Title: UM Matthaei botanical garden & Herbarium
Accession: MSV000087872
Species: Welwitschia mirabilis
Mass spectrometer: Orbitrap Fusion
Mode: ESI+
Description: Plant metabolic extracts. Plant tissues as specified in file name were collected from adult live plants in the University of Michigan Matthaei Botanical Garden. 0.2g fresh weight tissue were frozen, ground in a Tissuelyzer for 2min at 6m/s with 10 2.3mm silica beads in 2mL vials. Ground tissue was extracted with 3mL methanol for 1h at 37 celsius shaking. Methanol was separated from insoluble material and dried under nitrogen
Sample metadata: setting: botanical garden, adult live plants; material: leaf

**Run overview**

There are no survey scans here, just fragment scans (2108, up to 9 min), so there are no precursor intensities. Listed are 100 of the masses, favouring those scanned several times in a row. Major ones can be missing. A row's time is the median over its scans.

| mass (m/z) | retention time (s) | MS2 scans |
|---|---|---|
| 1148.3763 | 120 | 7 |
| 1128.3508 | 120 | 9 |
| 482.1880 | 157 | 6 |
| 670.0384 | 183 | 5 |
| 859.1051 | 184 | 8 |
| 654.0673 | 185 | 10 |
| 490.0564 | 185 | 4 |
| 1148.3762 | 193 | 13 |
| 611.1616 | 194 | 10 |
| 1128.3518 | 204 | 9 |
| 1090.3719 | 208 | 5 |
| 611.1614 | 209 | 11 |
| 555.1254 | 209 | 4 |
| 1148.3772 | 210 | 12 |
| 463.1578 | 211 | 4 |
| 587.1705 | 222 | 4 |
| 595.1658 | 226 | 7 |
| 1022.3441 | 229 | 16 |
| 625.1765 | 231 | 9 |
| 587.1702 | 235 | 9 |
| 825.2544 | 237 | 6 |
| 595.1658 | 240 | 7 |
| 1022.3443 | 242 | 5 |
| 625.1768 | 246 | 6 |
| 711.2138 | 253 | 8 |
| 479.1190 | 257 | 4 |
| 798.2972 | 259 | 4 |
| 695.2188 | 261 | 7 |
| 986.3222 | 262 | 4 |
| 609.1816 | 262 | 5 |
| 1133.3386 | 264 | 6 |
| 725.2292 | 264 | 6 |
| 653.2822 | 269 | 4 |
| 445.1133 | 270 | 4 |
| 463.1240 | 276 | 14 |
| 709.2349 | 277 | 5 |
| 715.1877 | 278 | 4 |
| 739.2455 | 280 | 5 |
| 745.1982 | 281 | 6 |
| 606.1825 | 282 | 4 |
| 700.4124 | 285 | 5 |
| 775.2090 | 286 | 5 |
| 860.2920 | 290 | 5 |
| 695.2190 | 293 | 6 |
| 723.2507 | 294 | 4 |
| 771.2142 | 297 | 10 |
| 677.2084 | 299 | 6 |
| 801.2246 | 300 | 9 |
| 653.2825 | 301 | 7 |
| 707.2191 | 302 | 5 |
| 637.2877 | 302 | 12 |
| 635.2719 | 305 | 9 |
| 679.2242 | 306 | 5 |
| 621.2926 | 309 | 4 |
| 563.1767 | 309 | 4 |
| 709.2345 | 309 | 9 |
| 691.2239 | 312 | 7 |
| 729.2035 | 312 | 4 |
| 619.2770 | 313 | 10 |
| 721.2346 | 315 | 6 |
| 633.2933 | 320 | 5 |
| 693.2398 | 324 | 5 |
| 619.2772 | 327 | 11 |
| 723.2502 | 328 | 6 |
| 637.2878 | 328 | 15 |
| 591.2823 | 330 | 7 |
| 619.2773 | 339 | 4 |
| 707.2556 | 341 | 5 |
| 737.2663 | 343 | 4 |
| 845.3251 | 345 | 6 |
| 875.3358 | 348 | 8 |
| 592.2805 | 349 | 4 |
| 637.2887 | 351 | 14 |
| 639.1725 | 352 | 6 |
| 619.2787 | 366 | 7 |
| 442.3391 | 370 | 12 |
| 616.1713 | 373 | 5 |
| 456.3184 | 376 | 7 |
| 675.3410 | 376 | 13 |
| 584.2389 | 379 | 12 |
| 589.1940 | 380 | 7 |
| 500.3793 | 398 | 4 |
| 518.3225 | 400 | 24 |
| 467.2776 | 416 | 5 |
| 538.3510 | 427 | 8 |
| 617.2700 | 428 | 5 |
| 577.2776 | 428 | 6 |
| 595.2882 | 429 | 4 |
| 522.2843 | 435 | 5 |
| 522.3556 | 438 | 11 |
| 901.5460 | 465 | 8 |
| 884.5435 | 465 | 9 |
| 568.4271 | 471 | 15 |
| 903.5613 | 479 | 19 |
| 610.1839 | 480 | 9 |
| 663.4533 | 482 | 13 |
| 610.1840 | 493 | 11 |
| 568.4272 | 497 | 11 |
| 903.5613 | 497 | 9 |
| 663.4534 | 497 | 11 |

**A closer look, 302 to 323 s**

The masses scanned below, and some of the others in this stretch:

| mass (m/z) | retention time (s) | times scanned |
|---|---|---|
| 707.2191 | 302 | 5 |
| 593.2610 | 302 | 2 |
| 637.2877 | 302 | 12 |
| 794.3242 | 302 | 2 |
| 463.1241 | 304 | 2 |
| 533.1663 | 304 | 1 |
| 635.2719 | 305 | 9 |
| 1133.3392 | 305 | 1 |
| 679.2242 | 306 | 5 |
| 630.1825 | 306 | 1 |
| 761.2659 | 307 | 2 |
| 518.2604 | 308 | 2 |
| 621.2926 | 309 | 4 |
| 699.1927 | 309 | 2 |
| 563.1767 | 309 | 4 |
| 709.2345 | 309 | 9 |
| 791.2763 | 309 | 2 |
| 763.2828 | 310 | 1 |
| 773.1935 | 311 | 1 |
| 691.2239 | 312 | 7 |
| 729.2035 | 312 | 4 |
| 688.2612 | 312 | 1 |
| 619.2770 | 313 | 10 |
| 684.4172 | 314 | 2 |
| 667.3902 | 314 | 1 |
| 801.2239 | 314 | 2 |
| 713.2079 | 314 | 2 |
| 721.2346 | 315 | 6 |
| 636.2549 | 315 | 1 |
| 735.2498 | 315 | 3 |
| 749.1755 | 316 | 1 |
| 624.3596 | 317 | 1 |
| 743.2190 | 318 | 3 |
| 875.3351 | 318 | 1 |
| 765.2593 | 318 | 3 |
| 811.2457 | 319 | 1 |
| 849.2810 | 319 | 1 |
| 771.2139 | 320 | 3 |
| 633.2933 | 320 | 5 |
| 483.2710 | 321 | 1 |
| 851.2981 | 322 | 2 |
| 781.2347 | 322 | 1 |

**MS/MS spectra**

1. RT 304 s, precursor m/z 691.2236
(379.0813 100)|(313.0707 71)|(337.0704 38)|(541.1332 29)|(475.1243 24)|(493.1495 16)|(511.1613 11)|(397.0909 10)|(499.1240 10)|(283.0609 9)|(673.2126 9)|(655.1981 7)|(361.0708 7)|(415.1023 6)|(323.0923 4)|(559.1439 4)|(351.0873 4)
Tentative composition C33H39O16+.
Assigned peaks: 283.0609 C16H11O5+; 313.0707 C17H13O6+; 323.0923 C19H15O5+; 337.0704 C19H13O6+; 351.0873 C20H15O6+; 361.0708 C21H13O6+; 379.0813 C21H15O7+; 397.0909 C21H17O8+; 415.1023 C21H19O9+; 475.1243 C23H23O11+; 493.1495 C27H25O9+ loss of C6H14O7; 499.1240 C25H23O11+ loss of C8H16O5; 511.1613 C27H27O10+ loss of C6H12O6; 541.1332 C27H25O12+ loss of C6H14O4; 559.1439 C27H27O13+ loss of C6H12O3; 673.2126 C33H37O15+ loss of H2O

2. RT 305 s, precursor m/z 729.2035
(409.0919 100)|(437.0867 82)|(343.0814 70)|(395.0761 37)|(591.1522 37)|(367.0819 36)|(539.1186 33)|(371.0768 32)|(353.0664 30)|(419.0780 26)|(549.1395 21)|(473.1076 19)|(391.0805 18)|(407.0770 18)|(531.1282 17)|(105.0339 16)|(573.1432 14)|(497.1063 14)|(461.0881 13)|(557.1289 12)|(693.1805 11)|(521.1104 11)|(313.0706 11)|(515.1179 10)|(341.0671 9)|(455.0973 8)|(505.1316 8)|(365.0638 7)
C33H38NaO17+; most likely C33H38O17 as [M+Na]+. No structure assigned. This ion alone may not settle the call.
Assigned peaks: 105.0339 C7H5O+; 313.0706 C17H13O6+; 341.0671 C18H13O7+; 343.0814 C18H15O7+; 353.0664 C19H13O7+; 365.0638 C18H14NaO7+; 367.0819 C20H15O7+; 371.0768 C19H15O8+; 407.0770 C22H15O8+; 505.1316 C22H26NaO12+; 521.1104 C18H26NaO16+; 531.1282 C27H24NaO10+ loss of C6H14O7; 549.1395 C27H26NaO11+ loss of C6H12O6

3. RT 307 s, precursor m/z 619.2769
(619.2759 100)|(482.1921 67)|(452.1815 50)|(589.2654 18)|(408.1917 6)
C33H39N4O8+; most likely C33H38N4O8 as [M+H]+. No structure assigned.
Assigned peaks: 408.1917 C23H26N3O4+; 452.1815 C24H26N3O6+ loss of C9H13NO2; 482.1921 C25H28N3O7+ loss of C8H11NO; 589.2654 C32H37N4O7+ loss of CH2O; 619.2759 C33H39N4O8+ precursor

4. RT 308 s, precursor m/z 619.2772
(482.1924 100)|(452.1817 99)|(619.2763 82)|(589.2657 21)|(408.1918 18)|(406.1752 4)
C33H39N4O8+; most likely C33H38N4O8 as [M+H]+. No structure assigned.
Assigned peaks: 406.1752 C23H24N3O4+; 408.1918 C23H26N3O4+; 452.1817 C24H26N3O6+ loss of C9H13NO2; 482.1924 C25H28N3O7+ loss of C8H11NO; 589.2657 C32H37N4O7+ loss of CH2O; 619.2763 C33H39N4O8+ precursor

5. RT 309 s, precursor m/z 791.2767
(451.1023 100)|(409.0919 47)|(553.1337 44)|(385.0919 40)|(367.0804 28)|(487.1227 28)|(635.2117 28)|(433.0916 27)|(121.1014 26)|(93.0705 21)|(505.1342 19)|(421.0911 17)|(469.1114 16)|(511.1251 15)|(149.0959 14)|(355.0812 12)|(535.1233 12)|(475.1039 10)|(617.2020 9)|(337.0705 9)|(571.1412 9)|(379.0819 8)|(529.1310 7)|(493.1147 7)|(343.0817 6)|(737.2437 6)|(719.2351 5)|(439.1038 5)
By mass alone: 121.1014 C9H13+, 93.0705 C7H9+.

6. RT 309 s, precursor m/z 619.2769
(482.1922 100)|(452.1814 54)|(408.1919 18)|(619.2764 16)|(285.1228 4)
C33H39N4O8+; most likely C33H38N4O8 as [M+H]+. No structure assigned.
Assigned peaks: 285.1228 C16H17N2O3+; 408.1919 C23H26N3O4+; 452.1814 C24H26N3O6+ loss of C9H13NO2; 482.1922 C25H28N3O7+ loss of C8H11NO; 619.2764 C33H39N4O8+ precursor

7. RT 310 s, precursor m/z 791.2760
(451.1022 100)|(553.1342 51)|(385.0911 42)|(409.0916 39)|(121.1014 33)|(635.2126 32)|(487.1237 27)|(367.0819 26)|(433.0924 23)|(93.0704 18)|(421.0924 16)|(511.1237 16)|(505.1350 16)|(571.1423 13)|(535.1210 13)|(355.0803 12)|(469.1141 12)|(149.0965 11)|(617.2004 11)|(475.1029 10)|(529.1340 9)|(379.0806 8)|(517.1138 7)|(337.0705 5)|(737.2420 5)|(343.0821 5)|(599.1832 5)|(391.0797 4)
By mass alone: 149.0965 C10H13O+, 121.1014 C9H13+, 93.0704 C7H9+.

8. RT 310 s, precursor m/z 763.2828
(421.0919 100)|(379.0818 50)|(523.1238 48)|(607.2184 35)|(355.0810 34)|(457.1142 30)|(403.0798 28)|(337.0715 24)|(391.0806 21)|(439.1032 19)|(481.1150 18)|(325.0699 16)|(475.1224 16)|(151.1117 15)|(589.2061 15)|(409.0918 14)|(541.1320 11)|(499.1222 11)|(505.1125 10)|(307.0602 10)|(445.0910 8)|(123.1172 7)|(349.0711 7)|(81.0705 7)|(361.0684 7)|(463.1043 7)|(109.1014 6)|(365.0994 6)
By mass alone: 123.1172 C9H15+, 109.1014 C8H13+, 81.0705 C6H9+.

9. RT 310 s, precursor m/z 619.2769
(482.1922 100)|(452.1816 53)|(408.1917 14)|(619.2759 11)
C33H39N4O8+; most likely C33H38N4O8 as [M+H]+. No structure assigned.
Assigned peaks: 408.1917 C23H26N3O4+; 452.1816 C24H26N3O6+ loss of C9H13NO2; 482.1922 C25H28N3O7+ loss of C8H11NO; 619.2759 C33H39N4O8+ precursor

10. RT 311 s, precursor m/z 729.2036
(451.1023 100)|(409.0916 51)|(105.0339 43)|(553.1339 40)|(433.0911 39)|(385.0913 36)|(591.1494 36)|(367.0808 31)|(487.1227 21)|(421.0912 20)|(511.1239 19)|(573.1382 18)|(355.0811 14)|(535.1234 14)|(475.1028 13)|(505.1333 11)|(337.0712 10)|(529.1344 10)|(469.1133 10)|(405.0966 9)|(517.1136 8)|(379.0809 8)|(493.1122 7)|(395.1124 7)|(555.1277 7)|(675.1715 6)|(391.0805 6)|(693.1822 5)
C35H37O17+; most likely C35H36O17 as [M+H]+. No structure assigned. Class: Flavonoids.
Assigned peaks: 105.0339 C7H5O+; 337.0712 C19H13O6+; 355.0811 C19H15O7+; 367.0808 C20H15O7+; 379.0809 C21H15O7+; 385.0913 C20H17O8+; 391.0805 C22H15O7+; 395.1124 C22H19O7+; 405.0966 C23H17O7+; 409.0916 C22H17O8+; 421.0912 C23H17O8+; 433.0911 C24H17O8+; 451.1023 C24H19O9+; 469.1133 C24H21O10+; 475.1028 C26H19O9+; 487.1227 C24H23O11+; 493.1122 C26H21O10+; 505.1333 C24H25O12+; 511.1239 C26H23O11+; 517.1136 C28H21O10+; 529.1344 C26H25O12+; 535.1234 C28H23O11+ loss of C7H14O6; 553.1339 C28H25O12+ loss of C7H12O5; 591.1494 C31H27O12+ loss of C4H10O5; 675.1715 C35H31O14+ loss of 3 H2O; 693.1822 C35H33O15+ loss of 2 H2O

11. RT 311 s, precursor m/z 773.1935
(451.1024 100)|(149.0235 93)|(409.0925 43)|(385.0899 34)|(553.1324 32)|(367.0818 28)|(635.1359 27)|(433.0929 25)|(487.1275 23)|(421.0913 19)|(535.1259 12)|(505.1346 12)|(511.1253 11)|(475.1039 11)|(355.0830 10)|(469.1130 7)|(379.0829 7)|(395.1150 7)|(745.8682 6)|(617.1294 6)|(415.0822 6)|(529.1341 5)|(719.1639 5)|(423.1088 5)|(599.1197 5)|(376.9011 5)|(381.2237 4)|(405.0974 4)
Tentative composition C36H37O19+.
Assigned peaks: 149.0235 C8H5O3+; 355.0830 C19H15O7+; 367.0818 C20H15O7+; 379.0829 C21H15O7+; 381.2237 C28H29O+; 395.1150 C22H19O7+; 405.0974 C23H17O7+; 409.0925 C22H17O8+; 415.0822 C24H15O7+; 421.0913 C23H17O8+; 423.1088 C23H19O8+; 433.0929 C24H17O8+; 451.1024 C24H19O9+; 469.1130 C24H21O10+; 475.1039 C26H19O9+; 487.1275 C17H27O16+; 505.1346 C24H25O12+; 511.1253 C26H23O11+; 529.1341 C26H25O12+; 535.1259 C28H23O11+; 553.1324 C28H25O12+; 719.1639 C36H31O16+ loss of 3 H2O

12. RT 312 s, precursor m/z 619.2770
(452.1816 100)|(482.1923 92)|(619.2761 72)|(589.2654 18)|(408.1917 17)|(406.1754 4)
C33H39N4O8+; most likely C33H38N4O8 as [M+H]+. No structure assigned.
Assigned peaks: 406.1754 C23H24N3O4+; 408.1917 C23H26N3O4+; 452.1816 C24H26N3O6+ loss of C9H13NO2; 482.1923 C25H28N3O7+ loss of C8H11NO; 589.2654 C32H37N4O7+ loss of CH2O; 619.2761 C33H39N4O8+ precursor

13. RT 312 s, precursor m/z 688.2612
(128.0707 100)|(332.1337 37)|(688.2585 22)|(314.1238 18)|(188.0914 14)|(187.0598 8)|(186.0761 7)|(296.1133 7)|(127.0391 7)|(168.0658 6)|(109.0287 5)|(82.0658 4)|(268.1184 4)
Tentative composition C34H42NO14+. A better scan would help confirm this.
Assigned peaks: 82.0658 C5H8N+; 109.0287 C6H5O2+; 127.0391 C6H7O3+; 128.0707 C6H10NO2+; 168.0658 C8H10NO3+; 186.0761 C8H12NO4+; 187.0598 C8H11O5+; 188.0914 C8H14NO4+; 268.1184 C13H18NO5+; 296.1133 C14H18NO6+; 314.1238 C14H20NO7+; 332.1337 C14H22NO8+; 688.2585 C34H42NO14+ precursor

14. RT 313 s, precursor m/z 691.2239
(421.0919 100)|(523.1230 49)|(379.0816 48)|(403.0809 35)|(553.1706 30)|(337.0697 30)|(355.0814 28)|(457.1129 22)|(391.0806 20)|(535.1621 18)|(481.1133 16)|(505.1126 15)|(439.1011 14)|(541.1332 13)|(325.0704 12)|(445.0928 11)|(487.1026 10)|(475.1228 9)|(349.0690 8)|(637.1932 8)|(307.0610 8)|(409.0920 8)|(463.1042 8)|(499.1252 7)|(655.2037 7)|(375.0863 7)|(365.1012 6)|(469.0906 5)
C33H39O16+; most likely C33H38O16 as [M+H]+. No structure assigned.
Assigned peaks: 307.0610 C18H11O5+; 325.0704 C18H13O6+; 337.0697 C19H13O6+; 355.0814 C19H15O7+; 365.1012 C21H17O6+; 375.0863 C22H15O6+; 379.0816 C21H15O7+; 391.0806 C22H15O7+; 409.0920 C22H17O8+; 421.0919 C23H17O8+; 439.1011 C23H19O9+; 457.1129 C23H21O10+; 475.1228 C23H23O11+; 481.1133 C25H21O10+; 499.1252 C25H23O11+ loss of C8H16O5; 541.1332 C27H25O12+ loss of C6H14O4; 553.1706 C29H29O11+ loss of C4H10O5; 637.1932 C33H33O13+ loss of 3 H2O; 655.2037 C33H35O14+ loss of 2 H2O

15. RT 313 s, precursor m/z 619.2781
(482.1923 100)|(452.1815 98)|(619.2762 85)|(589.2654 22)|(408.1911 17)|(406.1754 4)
C33H39N4O8+; most likely C33H38N4O8 as [M+H]+. No structure assigned.
Assigned peaks: 406.1754 C23H24N3O4+; 408.1911 C23H26N3O4+; 452.1815 C24H26N3O6+ loss of C9H13NO2; 482.1923 C25H28N3O7+ loss of C8H11NO; 589.2654 C32H37N4O7+ loss of CH2O; 619.2762 C33H39N4O8+ precursor

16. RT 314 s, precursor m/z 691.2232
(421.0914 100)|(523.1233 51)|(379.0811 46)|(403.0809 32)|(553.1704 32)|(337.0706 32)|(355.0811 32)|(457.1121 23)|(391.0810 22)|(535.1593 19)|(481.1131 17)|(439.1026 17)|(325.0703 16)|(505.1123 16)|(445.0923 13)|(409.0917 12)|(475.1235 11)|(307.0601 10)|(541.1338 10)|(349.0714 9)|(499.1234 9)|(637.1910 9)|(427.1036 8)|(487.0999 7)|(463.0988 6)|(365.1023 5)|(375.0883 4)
C33H39O16+; most likely C33H38O16 as [M+H]+. No structure assigned.
Assigned peaks: 307.0601 C18H11O5+; 325.0703 C18H13O6+; 337.0706 C19H13O6+; 349.0714 C20H13O6+; 355.0811 C19H15O7+; 365.1023 C21H17O6+; 375.0883 C22H15O6+; 379.0811 C21H15O7+; 391.0810 C22H15O7+; 409.0917 C22H17O8+; 421.0914 C23H17O8+; 427.1036 C22H19O9+; 439.1026 C23H19O9+; 457.1121 C23H21O10+; 475.1235 C23H23O11+; 481.1131 C25H21O10+; 499.1234 C25H23O11+ loss of C8H16O5; 541.1338 C27H25O12+ loss of C6H14O4; 553.1704 C29H29O11+ loss of C4H10O5; 637.1910 C33H33O13+ loss of 3 H2O

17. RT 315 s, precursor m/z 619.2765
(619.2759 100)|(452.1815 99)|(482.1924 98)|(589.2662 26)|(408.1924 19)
C33H39N4O8+; most likely C33H38N4O8 as [M+H]+. No structure assigned.
Assigned peaks: 408.1924 C23H26N3O4+; 452.1815 C24H26N3O6+ loss of C9H13NO2; 482.1924 C25H28N3O7+ loss of C8H11NO; 589.2662 C32H37N4O7+ loss of CH2O; 619.2759 C33H39N4O8+ precursor

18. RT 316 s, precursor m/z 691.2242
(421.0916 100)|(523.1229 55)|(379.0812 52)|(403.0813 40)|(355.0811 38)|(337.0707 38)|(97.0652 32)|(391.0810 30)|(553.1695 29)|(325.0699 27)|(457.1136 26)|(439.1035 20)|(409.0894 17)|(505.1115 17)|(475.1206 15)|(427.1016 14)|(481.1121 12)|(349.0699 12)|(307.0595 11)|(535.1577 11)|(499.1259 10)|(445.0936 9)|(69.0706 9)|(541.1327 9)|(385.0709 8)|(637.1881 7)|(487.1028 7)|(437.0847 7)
C33H39O16+; most likely C33H38O16 as [M+H]+. No structure assigned.
Assigned peaks: 69.0706 C5H9+; 97.0652 C6H9O+; 307.0595 C18H11O5+; 325.0699 C18H13O6+; 337.0707 C19H13O6+; 349.0699 C20H13O6+; 355.0811 C19H15O7+; 379.0812 C21H15O7+; 391.0810 C22H15O7+; 421.0916 C23H17O8+; 427.1016 C22H19O9+; 439.1035 C23H19O9+; 457.1136 C23H21O10+; 481.1121 C25H21O10+; 499.1259 C25H23O11+ loss of C8H16O5; 541.1327 C27H25O12+ loss of C6H14O4; 553.1695 C29H29O11+ loss of C4H10O5

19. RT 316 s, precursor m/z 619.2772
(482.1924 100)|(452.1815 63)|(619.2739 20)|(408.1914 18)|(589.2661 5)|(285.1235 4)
C33H39N4O8+; most likely C33H38N4O8 as [M+H]+. No structure assigned.
Assigned peaks: 285.1235 C16H17N2O3+; 408.1914 C23H26N3O4+; 452.1815 C24H26N3O6+ loss of C9H13NO2; 482.1924 C25H28N3O7+ loss of C8H11NO; 589.2661 C32H37N4O7+ loss of CH2O; 619.2739 C33H39N4O8+ precursor

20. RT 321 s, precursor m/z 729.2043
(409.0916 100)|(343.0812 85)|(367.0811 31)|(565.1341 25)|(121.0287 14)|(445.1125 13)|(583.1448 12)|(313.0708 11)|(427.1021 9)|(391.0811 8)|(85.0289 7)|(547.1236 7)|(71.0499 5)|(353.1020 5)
C35H37O17+; most likely C35H36O17 as [M+H]+. No structure assigned. Class: Flavonoids.
Assigned peaks: 71.0499 C4H7O+; 85.0289 C4H5O2+; 121.0287 C7H5O2+; 313.0708 C17H13O6+; 343.0812 C18H15O7+; 353.1020 C20H17O6+; 367.0811 C20H15O7+; 391.0811 C22H15O7+; 409.0916 C22H17O8+; 427.1021 C22H19O9+; 445.1125 C22H21O10+; 547.1236 C29H23O11+ loss of C6H14O6; 565.1341 C29H25O12+ loss of C6H12O5; 583.1448 C29H27O13+ loss of C6H10O4

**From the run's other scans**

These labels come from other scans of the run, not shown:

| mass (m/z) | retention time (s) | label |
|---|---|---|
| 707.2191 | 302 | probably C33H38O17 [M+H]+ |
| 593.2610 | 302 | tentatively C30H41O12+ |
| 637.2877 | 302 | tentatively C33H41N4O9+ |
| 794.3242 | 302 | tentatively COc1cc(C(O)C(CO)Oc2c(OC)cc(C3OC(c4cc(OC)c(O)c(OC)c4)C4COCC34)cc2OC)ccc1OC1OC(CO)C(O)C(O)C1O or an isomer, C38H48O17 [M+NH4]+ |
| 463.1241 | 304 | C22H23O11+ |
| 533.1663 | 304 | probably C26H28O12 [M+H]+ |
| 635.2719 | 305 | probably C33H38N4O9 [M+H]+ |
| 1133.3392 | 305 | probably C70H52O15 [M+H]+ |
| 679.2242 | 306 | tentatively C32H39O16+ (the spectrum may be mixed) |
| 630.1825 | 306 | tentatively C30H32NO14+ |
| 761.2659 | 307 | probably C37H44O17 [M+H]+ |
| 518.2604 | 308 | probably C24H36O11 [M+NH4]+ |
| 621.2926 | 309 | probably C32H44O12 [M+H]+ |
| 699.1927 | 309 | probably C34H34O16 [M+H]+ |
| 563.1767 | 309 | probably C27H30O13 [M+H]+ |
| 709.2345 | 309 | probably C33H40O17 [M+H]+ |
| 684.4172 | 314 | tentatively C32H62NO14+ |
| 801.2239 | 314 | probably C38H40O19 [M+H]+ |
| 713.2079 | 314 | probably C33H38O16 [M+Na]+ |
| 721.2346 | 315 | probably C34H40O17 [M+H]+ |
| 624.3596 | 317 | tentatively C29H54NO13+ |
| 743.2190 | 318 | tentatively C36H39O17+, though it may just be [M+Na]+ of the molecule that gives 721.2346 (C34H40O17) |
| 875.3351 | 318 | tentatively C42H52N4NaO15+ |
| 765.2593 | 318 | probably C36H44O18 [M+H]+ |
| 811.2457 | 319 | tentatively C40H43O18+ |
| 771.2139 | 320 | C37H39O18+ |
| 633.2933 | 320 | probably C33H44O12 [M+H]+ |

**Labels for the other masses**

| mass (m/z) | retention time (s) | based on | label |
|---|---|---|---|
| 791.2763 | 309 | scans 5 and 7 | unlabelled |
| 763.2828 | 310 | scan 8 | unlabelled |
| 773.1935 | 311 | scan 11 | tentatively C36H37O19+ |
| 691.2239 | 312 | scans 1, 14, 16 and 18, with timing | probably [M+H]+ of the molecule that gives 713.2079 (C33H38O16) |
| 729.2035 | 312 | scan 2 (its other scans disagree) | probably C33H38O17 [M+Na]+ |
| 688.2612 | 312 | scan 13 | tentatively C34H42NO14+ |
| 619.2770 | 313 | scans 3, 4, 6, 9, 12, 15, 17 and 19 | probably C33H38N4O8 [M+H]+ |
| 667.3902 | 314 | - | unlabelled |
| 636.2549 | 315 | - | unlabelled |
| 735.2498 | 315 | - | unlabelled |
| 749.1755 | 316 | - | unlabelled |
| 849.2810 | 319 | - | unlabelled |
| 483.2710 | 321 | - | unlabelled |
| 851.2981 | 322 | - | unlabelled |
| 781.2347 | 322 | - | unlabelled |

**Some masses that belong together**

- At 314 s, 2 masses probably come from one molecule, C33H38O16: 713.2079 [M+Na]+ and 691.2239 [M+H]+.